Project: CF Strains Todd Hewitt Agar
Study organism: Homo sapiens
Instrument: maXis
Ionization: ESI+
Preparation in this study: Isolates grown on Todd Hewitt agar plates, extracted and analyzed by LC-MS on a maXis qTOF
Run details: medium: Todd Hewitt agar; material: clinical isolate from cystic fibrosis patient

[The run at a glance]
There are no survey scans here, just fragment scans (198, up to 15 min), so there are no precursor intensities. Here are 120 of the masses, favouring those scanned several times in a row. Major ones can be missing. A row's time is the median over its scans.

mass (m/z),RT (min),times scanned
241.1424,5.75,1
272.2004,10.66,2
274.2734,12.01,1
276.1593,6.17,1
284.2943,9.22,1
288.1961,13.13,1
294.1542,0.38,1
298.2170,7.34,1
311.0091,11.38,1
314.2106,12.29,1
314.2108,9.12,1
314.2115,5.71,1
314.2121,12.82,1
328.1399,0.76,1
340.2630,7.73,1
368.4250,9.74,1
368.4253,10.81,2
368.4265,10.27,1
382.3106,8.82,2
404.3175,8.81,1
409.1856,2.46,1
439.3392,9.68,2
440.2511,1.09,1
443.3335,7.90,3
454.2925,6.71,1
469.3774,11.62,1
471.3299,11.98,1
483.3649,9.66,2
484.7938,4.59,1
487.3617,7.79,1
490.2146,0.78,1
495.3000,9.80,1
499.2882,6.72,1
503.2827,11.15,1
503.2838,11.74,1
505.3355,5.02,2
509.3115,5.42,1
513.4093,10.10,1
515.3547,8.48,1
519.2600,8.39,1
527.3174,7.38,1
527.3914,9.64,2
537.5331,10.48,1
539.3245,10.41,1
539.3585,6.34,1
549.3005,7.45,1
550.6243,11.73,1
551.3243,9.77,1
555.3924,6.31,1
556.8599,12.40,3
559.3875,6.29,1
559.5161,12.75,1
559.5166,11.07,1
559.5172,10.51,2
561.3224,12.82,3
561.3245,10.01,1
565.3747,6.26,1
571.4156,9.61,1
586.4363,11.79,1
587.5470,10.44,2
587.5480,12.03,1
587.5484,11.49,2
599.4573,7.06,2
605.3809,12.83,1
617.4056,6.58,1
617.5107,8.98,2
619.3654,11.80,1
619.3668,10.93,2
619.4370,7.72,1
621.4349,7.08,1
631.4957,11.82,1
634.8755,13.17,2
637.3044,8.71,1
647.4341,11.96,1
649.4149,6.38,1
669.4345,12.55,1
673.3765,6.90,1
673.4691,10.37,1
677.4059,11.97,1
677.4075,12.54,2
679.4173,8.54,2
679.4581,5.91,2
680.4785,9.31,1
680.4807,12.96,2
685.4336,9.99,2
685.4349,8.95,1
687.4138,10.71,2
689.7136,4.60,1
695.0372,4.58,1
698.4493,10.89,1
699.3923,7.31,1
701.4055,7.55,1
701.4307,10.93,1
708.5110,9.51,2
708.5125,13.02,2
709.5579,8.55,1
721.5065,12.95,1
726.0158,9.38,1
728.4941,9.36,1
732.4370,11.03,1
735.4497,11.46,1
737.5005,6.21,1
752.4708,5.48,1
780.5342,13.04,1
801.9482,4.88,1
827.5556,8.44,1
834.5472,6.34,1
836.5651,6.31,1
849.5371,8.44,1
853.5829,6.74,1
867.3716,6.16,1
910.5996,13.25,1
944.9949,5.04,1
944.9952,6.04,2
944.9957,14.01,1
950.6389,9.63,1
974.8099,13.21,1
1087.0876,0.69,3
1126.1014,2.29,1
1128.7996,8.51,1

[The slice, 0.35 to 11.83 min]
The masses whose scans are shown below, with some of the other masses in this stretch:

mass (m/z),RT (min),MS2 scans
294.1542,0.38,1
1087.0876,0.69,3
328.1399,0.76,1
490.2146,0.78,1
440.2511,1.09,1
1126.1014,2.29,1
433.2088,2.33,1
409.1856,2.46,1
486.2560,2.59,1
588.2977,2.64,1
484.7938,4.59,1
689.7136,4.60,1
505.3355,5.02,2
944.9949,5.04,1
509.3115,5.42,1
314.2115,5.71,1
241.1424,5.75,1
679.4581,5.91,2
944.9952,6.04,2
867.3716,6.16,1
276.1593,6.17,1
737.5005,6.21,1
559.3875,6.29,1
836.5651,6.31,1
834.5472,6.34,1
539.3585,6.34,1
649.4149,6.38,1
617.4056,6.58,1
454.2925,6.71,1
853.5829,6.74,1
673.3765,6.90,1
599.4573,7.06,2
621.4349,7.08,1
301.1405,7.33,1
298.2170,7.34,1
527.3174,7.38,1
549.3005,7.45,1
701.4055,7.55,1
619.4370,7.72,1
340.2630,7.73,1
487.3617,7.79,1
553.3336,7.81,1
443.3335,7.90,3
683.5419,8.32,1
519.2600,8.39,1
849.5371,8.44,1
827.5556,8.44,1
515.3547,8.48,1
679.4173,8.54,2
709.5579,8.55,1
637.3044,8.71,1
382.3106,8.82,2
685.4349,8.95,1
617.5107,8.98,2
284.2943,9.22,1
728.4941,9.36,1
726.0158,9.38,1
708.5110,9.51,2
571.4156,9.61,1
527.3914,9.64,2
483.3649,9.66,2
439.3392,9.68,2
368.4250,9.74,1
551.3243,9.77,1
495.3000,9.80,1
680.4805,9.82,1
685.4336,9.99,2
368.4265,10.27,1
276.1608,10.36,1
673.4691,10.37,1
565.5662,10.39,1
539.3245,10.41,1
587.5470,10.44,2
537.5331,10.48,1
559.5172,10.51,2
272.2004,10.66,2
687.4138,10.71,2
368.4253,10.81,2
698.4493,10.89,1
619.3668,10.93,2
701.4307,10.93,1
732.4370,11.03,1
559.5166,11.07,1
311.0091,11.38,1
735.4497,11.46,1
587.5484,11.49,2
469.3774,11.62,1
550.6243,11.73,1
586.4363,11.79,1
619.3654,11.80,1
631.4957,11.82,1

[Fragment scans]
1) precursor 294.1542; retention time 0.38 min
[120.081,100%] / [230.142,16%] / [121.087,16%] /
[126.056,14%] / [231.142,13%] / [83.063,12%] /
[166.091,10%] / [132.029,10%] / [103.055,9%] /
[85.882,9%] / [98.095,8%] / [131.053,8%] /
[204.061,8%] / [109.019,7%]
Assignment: By mass alone: 120.081 C8H10N+, 103.055 C8H7+, 98.095 C6H12N+. Possible markers: 120.081 (phenylalanine immonium).

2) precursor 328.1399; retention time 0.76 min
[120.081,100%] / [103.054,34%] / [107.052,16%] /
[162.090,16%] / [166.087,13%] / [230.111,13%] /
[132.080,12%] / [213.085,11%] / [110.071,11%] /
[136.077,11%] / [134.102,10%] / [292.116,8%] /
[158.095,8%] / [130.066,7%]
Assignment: Neutral losses: C6H10O5 to 166.087. Ion formula probably C15H22NO7+. (p = 0.60) Likely class: Carboxylic acids and derivatives.

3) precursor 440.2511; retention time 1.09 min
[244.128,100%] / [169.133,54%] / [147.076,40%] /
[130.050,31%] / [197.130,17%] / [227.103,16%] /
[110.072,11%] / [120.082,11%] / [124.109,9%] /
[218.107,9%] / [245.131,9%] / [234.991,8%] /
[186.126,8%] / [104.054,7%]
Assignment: By mass alone: 130.050 C5H8NO3+.

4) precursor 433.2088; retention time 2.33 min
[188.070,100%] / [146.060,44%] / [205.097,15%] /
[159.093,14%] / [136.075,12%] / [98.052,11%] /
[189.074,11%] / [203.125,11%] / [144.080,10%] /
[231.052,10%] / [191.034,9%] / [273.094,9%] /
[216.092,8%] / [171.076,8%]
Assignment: Ion formula probably C21H29N4O6+. A better scan would help confirm this. (p = 0.67)

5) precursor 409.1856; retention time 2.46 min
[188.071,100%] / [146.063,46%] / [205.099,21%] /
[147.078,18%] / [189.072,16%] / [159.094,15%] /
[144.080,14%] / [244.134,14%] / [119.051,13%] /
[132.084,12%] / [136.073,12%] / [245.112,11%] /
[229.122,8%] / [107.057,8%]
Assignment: C22H25N4O4+; most likely C22H24N4O4 as [M+H]+. No structure assigned. (p = 0.81)

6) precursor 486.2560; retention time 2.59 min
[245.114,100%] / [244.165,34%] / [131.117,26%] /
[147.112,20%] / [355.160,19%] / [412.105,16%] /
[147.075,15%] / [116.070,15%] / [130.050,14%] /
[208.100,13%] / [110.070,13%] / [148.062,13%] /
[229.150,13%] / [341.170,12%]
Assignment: By mass alone: 116.070 C5H10NO2+.

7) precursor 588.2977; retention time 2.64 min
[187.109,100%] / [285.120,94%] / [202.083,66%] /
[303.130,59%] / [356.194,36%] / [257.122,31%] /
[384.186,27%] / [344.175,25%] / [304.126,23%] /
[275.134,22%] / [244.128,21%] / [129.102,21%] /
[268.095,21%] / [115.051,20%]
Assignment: C24H42N7O10+; most likely C24H41N7O10 as [M+H]+. No structure assigned. A better scan would help confirm this. (p = 0.86)

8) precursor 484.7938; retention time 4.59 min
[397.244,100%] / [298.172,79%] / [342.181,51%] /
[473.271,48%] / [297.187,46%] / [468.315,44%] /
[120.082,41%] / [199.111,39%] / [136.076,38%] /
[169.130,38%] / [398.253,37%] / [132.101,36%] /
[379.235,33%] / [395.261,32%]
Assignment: By mass alone: 136.076 C8H10NO+. Possible markers: 136.076 (tyrosine immonium).

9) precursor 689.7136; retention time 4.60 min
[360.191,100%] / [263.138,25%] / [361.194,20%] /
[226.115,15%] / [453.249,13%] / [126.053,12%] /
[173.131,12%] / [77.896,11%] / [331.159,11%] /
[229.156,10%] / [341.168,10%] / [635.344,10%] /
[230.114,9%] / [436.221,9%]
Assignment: No confident match or formula.

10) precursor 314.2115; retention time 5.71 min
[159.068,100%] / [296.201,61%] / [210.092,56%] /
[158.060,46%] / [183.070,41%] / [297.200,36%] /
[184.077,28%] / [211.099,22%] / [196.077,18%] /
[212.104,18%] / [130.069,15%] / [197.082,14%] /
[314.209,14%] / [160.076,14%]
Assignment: Neutral losses: H2O to 296.201. C20H28NO2+; most likely C20H27NO2 as [M+H]+. No structure assigned.

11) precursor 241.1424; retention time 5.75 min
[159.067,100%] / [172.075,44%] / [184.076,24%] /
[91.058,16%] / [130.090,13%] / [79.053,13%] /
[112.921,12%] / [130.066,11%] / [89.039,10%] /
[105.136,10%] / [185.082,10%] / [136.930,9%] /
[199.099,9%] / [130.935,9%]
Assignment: Unknown.

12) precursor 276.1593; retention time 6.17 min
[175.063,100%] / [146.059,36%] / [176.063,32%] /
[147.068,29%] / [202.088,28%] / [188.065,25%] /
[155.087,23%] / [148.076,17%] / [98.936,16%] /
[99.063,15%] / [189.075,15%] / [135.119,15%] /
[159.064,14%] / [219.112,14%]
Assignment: C16H22NO3+; most likely C16H21NO3 as [M+H]+. No structure assigned. Some main peaks are unassigned, so the spectrum may be mixed.

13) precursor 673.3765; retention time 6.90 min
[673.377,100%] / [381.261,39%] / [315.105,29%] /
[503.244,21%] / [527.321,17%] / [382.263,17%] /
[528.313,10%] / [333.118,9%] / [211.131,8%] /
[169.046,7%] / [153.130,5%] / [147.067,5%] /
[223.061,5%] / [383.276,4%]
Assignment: Neutral losses: C6H10O4 to 527.321. Assigned ions: 333.118 C14H21O9+, 223.061 C11H11O5+, 169.046 C6H10NaO4+. [M+Na]+ of C32H58O13; a weak lead is Rha-Rha-C10-C10, CCCCCCCC(CC(=O)O)OC(=O)CC(CCCCCCC)OC1OC(C)C(O)C(O)C1OC1OC(C)C(O)C(O)C1O or something close to it. (p = 0.63) Likely class: Fatty Acyls.

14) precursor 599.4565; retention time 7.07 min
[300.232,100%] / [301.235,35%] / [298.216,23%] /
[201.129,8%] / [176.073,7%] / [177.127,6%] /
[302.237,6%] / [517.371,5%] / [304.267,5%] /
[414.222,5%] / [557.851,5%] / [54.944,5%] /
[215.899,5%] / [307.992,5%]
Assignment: Ion formula probably C40H59N2O2+. Another ion of the same compound would help confirm this. (p = 0.59)

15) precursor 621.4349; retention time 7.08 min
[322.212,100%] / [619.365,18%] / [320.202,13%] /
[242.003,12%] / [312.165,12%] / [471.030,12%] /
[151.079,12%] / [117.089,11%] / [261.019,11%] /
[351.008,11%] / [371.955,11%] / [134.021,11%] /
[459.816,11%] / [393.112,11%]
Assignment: Ion formula probably C40H58N2NaO2+. Another ion of the same compound would help confirm this.

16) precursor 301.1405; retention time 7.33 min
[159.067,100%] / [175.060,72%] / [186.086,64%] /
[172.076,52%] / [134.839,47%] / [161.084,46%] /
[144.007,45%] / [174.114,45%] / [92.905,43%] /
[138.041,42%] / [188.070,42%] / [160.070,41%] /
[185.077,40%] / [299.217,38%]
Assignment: Ion formula probably C16H22NaO4+. Another ion of the same compound would help confirm this. Some main peaks are unassigned, so the spectrum may be mixed.

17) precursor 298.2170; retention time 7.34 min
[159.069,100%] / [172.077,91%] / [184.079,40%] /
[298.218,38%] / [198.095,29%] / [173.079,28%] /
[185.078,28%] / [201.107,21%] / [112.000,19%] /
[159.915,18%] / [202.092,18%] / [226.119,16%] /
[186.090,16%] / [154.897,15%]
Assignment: C20H28NO+; most likely C20H27NO as [M+H]+. No structure assigned. Some main peaks are unassigned, so the spectrum may be mixed.

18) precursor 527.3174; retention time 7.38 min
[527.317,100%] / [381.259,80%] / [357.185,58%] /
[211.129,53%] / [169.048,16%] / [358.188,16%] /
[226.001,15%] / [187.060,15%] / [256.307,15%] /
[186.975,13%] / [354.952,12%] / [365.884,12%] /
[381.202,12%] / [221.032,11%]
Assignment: Neutral losses: C6H10O4 to 381.259. [M+Na]+ of C26H48O9; a weak lead is Rha-C10-C10, CCCCCCCC(CC(=O)O)OC(=O)CC(CCCCCCC)OC1OC(C)C(O)C(O)C1O or something close to it. (p = 0.52)

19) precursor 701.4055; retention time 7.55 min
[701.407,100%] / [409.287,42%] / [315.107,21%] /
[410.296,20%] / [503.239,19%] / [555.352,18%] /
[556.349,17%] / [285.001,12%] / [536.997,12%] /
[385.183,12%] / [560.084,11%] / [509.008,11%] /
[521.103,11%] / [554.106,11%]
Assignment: The ion is C34H62NaO13+. A better scan would help confirm this.

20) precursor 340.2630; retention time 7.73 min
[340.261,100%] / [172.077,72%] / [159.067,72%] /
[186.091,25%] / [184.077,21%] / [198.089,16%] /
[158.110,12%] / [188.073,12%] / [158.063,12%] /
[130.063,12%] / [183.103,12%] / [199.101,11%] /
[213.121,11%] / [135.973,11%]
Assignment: Peaks explained: 186.091 C12H12NO+, 184.077 C12H10NO+. C23H34NO+; most likely C23H33NO as [M+H]+. No structure assigned.

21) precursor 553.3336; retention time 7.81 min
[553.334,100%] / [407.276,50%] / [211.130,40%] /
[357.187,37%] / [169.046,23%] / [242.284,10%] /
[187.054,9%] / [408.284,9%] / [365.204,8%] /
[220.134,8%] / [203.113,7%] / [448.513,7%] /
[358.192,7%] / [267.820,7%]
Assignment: Neutral losses: C6H10O4 to 407.276. C28H50NaO9+; most likely C28H50O9 as [M+Na]+. No structure assigned. (p = 0.91). Likely class: Fatty Acyls. A better scan would help confirm this.
Possible structures for C28H50O9 [M+Na]+ (probability):
CCCCCCC=CCC(CC(=O)OC(CCCCCCC)CC(=O)O)OC1OC(C)C(O)C(O)C1O: 0.11
CCCCCCCC=CC(CC(=O)O)OC(=O)CC(CCCCCCC)OC1OC(C)C(O)C(O)C1O (in silico): 0.10
none of these: 0.79

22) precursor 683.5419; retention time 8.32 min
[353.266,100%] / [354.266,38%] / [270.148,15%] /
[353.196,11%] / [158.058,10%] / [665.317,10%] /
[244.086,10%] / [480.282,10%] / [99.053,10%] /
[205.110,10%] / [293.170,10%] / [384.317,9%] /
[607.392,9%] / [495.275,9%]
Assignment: Ion formula probably C38H76NaO8+. A better scan would help confirm this. (p = 0.74)

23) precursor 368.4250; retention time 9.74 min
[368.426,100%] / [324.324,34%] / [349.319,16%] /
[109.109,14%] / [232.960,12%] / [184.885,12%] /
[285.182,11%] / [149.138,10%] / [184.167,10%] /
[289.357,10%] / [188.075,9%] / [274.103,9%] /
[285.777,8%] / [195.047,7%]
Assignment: Ion formula probably C25H54N+. A better scan would help confirm this. Some main peaks are unassigned, so the spectrum may be mixed.

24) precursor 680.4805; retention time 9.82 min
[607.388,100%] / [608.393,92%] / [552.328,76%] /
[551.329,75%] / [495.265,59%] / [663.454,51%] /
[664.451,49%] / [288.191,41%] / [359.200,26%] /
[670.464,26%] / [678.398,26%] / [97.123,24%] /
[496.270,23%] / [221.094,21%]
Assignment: Neutral losses: NH3 to 663.454. Peaks explained: 607.388 C38H56O4P+, 551.329 C34H48O4P+. Ion formula probably C42H67NO4P+.

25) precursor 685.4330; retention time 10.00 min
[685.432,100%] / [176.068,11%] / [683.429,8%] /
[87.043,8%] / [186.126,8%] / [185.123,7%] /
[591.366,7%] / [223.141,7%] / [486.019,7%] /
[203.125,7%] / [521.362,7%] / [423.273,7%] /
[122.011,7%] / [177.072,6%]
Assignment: The ion is C42H63NaO4P+. Another ion of the same compound would help confirm this.

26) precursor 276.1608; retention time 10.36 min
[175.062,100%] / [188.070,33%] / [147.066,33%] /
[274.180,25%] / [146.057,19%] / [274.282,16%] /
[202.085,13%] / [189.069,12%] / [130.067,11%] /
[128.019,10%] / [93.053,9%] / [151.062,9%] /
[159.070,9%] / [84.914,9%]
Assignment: Fragments: 202.085 C12H12NO2+, 188.070 C11H10NO2+. Ion formula probably C16H22NO3+. (p = 0.61)

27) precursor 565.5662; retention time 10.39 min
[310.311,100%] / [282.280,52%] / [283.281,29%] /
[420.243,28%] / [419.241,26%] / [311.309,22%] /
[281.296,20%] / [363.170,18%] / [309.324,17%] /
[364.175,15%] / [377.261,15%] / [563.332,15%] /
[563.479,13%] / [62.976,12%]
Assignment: Fragments: 310.311 C20H40NO+, 309.324 C20H41N2+, 282.280 C18H36NO+, 281.296 C18H37N2+. Ion formula probably C36H73N2O2+.

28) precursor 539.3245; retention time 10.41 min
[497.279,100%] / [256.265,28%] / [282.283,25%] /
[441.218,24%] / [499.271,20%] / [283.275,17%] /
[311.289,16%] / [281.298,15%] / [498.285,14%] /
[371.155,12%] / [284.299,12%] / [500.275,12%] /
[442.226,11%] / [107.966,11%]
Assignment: The ion is C31H49NaO4P+. Another ion of the same compound would help confirm this.

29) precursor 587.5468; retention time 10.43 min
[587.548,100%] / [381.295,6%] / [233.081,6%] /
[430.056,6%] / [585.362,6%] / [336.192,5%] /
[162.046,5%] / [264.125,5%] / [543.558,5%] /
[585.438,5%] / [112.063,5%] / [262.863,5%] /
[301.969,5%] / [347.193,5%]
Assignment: Neutral losses: CO2 to 543.558. Ion formula probably C36H72N2NaO2+. Another ion of the same compound would help confirm this.

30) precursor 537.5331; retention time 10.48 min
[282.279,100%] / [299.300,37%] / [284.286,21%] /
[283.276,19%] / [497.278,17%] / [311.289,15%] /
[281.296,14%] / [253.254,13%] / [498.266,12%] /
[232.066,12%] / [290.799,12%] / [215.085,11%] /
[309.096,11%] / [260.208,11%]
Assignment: Ion formula probably C34H69N2O2+. A better scan would help confirm this. Some main peaks are unassigned, so the spectrum may be mixed.

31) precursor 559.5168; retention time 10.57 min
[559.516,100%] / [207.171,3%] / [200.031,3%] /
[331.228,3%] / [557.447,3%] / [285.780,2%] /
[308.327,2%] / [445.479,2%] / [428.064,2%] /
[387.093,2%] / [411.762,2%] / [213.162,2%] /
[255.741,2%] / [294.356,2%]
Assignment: Ion formula probably C34H68N2NaO2+. Another ion of the same compound would help confirm this.

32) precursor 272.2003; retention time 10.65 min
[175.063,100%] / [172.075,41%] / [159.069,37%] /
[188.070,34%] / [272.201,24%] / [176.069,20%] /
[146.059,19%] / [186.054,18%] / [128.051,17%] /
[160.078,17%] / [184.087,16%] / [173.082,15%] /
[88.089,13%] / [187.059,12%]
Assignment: The ion is C18H26NO+. A better scan would help confirm this. Some main peaks are unassigned, so the spectrum may be mixed.

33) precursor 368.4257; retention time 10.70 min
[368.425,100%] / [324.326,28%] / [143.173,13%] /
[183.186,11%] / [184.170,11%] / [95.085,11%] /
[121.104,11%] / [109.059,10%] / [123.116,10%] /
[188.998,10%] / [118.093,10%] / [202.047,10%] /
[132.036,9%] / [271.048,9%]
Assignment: Ion formula probably C25H54N+. A better scan would help confirm this.

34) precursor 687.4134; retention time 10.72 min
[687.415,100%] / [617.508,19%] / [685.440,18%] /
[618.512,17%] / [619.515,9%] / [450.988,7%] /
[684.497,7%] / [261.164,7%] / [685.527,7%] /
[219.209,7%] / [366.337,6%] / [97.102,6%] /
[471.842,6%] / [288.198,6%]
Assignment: By mass alone: 97.102 C7H13+.

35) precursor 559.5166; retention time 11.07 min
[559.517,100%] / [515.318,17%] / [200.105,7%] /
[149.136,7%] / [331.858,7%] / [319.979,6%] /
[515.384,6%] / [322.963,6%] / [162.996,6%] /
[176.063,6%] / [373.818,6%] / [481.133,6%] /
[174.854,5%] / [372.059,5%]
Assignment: Ion formula probably C34H68N2NaO2+. Another ion of the same compound would help confirm this.

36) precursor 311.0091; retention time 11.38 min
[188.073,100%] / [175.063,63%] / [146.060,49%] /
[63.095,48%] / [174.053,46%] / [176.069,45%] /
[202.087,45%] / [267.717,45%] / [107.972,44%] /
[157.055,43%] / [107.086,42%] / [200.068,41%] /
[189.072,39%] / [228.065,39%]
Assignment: By mass alone: 107.086 C8H11+.

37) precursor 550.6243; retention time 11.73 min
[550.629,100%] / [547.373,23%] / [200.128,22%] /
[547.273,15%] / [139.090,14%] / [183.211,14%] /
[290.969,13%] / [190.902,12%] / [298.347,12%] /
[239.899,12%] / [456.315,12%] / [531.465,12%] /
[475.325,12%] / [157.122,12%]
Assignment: Ion formula probably C38H80N+. A better scan would help confirm this. Some main peaks are unassigned, so the spectrum may be mixed.

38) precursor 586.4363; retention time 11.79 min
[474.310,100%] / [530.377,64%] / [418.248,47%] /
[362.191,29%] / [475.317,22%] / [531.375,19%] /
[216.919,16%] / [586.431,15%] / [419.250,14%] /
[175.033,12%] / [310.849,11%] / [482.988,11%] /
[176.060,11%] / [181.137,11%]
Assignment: C36H61NO3P+; most likely C36H60NO3P as [M+H]+. No structure assigned. (p = 0.77). Likely class: Benzene and substituted derivatives. A better scan would help confirm this.
Possible structures for C36H60NO3P [M+H]+ (probability):
CCCCN(CCCC)P(=O)(Oc1ccc(C(C)(C)C)cc1C(C)(C)C)Oc1ccc(C(C)(C)C)cc1C(C)(C)C (in silico): 0.09
CC(C)(C)c1cc(C(C)(C)C)c(OP(N)(=O)Oc2c(C(C)(C)C)cc(C(C)(C)C)cc2C(C)(C)C)c(C(C)(C)C)c1 (in silico): 0.03
none of these: 0.88

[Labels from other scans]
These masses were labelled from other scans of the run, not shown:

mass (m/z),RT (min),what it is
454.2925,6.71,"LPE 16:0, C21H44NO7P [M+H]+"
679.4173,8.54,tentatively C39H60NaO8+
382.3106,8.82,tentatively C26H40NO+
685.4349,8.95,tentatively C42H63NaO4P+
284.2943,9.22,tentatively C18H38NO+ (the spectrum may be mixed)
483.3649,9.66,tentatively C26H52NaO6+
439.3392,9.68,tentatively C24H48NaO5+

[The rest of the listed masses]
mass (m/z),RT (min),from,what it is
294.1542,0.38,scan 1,no label
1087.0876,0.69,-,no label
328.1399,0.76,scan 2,tentatively C15H22NO7+
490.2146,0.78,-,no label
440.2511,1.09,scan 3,no label
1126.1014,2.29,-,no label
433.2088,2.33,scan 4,tentatively C21H29N4O6+
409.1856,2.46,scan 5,probably C22H24N4O4 [M+H]+
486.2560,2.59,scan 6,no label
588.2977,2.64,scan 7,probably C24H41N7O10 [M+H]+
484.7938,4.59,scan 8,no label
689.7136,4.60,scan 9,no label
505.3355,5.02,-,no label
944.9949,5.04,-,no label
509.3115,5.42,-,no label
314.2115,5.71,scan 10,probably C20H27NO2 [M+H]+
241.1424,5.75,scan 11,no label
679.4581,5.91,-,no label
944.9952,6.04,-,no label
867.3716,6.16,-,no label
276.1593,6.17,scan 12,probably C16H21NO3 [M+H]+ (the spectrum may be mixed)
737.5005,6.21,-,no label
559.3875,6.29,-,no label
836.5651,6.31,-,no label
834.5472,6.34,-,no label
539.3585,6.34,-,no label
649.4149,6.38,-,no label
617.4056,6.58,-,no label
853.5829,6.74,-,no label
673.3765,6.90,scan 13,"tentatively Rha-Rha-C10-C10 or an isomer, C32H58O13 [M+Na]+"
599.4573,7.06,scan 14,tentatively C40H59N2O2+
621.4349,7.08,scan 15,tentatively C40H58N2NaO2+
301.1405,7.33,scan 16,tentatively C16H22NaO4+ (the spectrum may be mixed)
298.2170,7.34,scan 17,probably C20H27NO [M+H]+ (the spectrum may be mixed)
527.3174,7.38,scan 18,"tentatively Rha-C10-C10 or an isomer, C26H48O9 [M+Na]+"
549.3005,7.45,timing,probably [M+2Na-H]+ of the molecule that gives 527.3174 (tentatively Rha-C10-C10 or an isomer)
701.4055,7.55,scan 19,probably C34H62NaO13+
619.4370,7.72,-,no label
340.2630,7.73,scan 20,probably C23H33NO [M+H]+
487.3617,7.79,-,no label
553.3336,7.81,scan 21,probably C28H50O9 [M+Na]+
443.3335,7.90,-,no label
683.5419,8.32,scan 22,tentatively C38H76NaO8+
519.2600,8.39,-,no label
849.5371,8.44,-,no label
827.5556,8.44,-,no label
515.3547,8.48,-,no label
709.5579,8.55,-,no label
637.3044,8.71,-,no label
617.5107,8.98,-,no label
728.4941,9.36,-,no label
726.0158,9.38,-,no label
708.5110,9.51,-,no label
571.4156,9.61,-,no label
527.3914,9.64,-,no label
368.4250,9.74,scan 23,tentatively C25H54N+ (the spectrum may be mixed)
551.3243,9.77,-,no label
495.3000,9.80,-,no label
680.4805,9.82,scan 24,tentatively C42H67NO4P+
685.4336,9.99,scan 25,probably C42H63NaO4P+
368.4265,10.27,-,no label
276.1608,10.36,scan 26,tentatively C16H22NO3+
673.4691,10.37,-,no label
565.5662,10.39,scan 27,tentatively C36H73N2O2+
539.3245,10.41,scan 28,probably C31H49NaO4P+
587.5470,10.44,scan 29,tentatively C36H72N2NaO2+
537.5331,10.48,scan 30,tentatively C34H69N2O2+ (the spectrum may be mixed)
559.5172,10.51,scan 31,tentatively C34H68N2NaO2+
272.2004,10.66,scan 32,probably C18H26NO+ (the spectrum may be mixed)
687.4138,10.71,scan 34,no label
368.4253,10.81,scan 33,tentatively C25H54N+
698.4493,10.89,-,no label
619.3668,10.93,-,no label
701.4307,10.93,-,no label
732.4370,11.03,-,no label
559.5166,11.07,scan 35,tentatively C34H68N2NaO2+
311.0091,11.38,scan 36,no label
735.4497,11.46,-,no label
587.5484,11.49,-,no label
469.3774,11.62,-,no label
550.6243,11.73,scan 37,tentatively C38H80N+ (the spectrum may be mixed)
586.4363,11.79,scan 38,probably C36H60NO3P [M+H]+
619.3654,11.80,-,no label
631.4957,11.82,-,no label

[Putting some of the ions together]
- At 7.38 min, 2 masses probably come from one molecule, tentatively Rha-C10-C10 or an isomer (C26H48O9): 527.3174 [M+Na]+ and 549.3005 [M+2Na-H]+.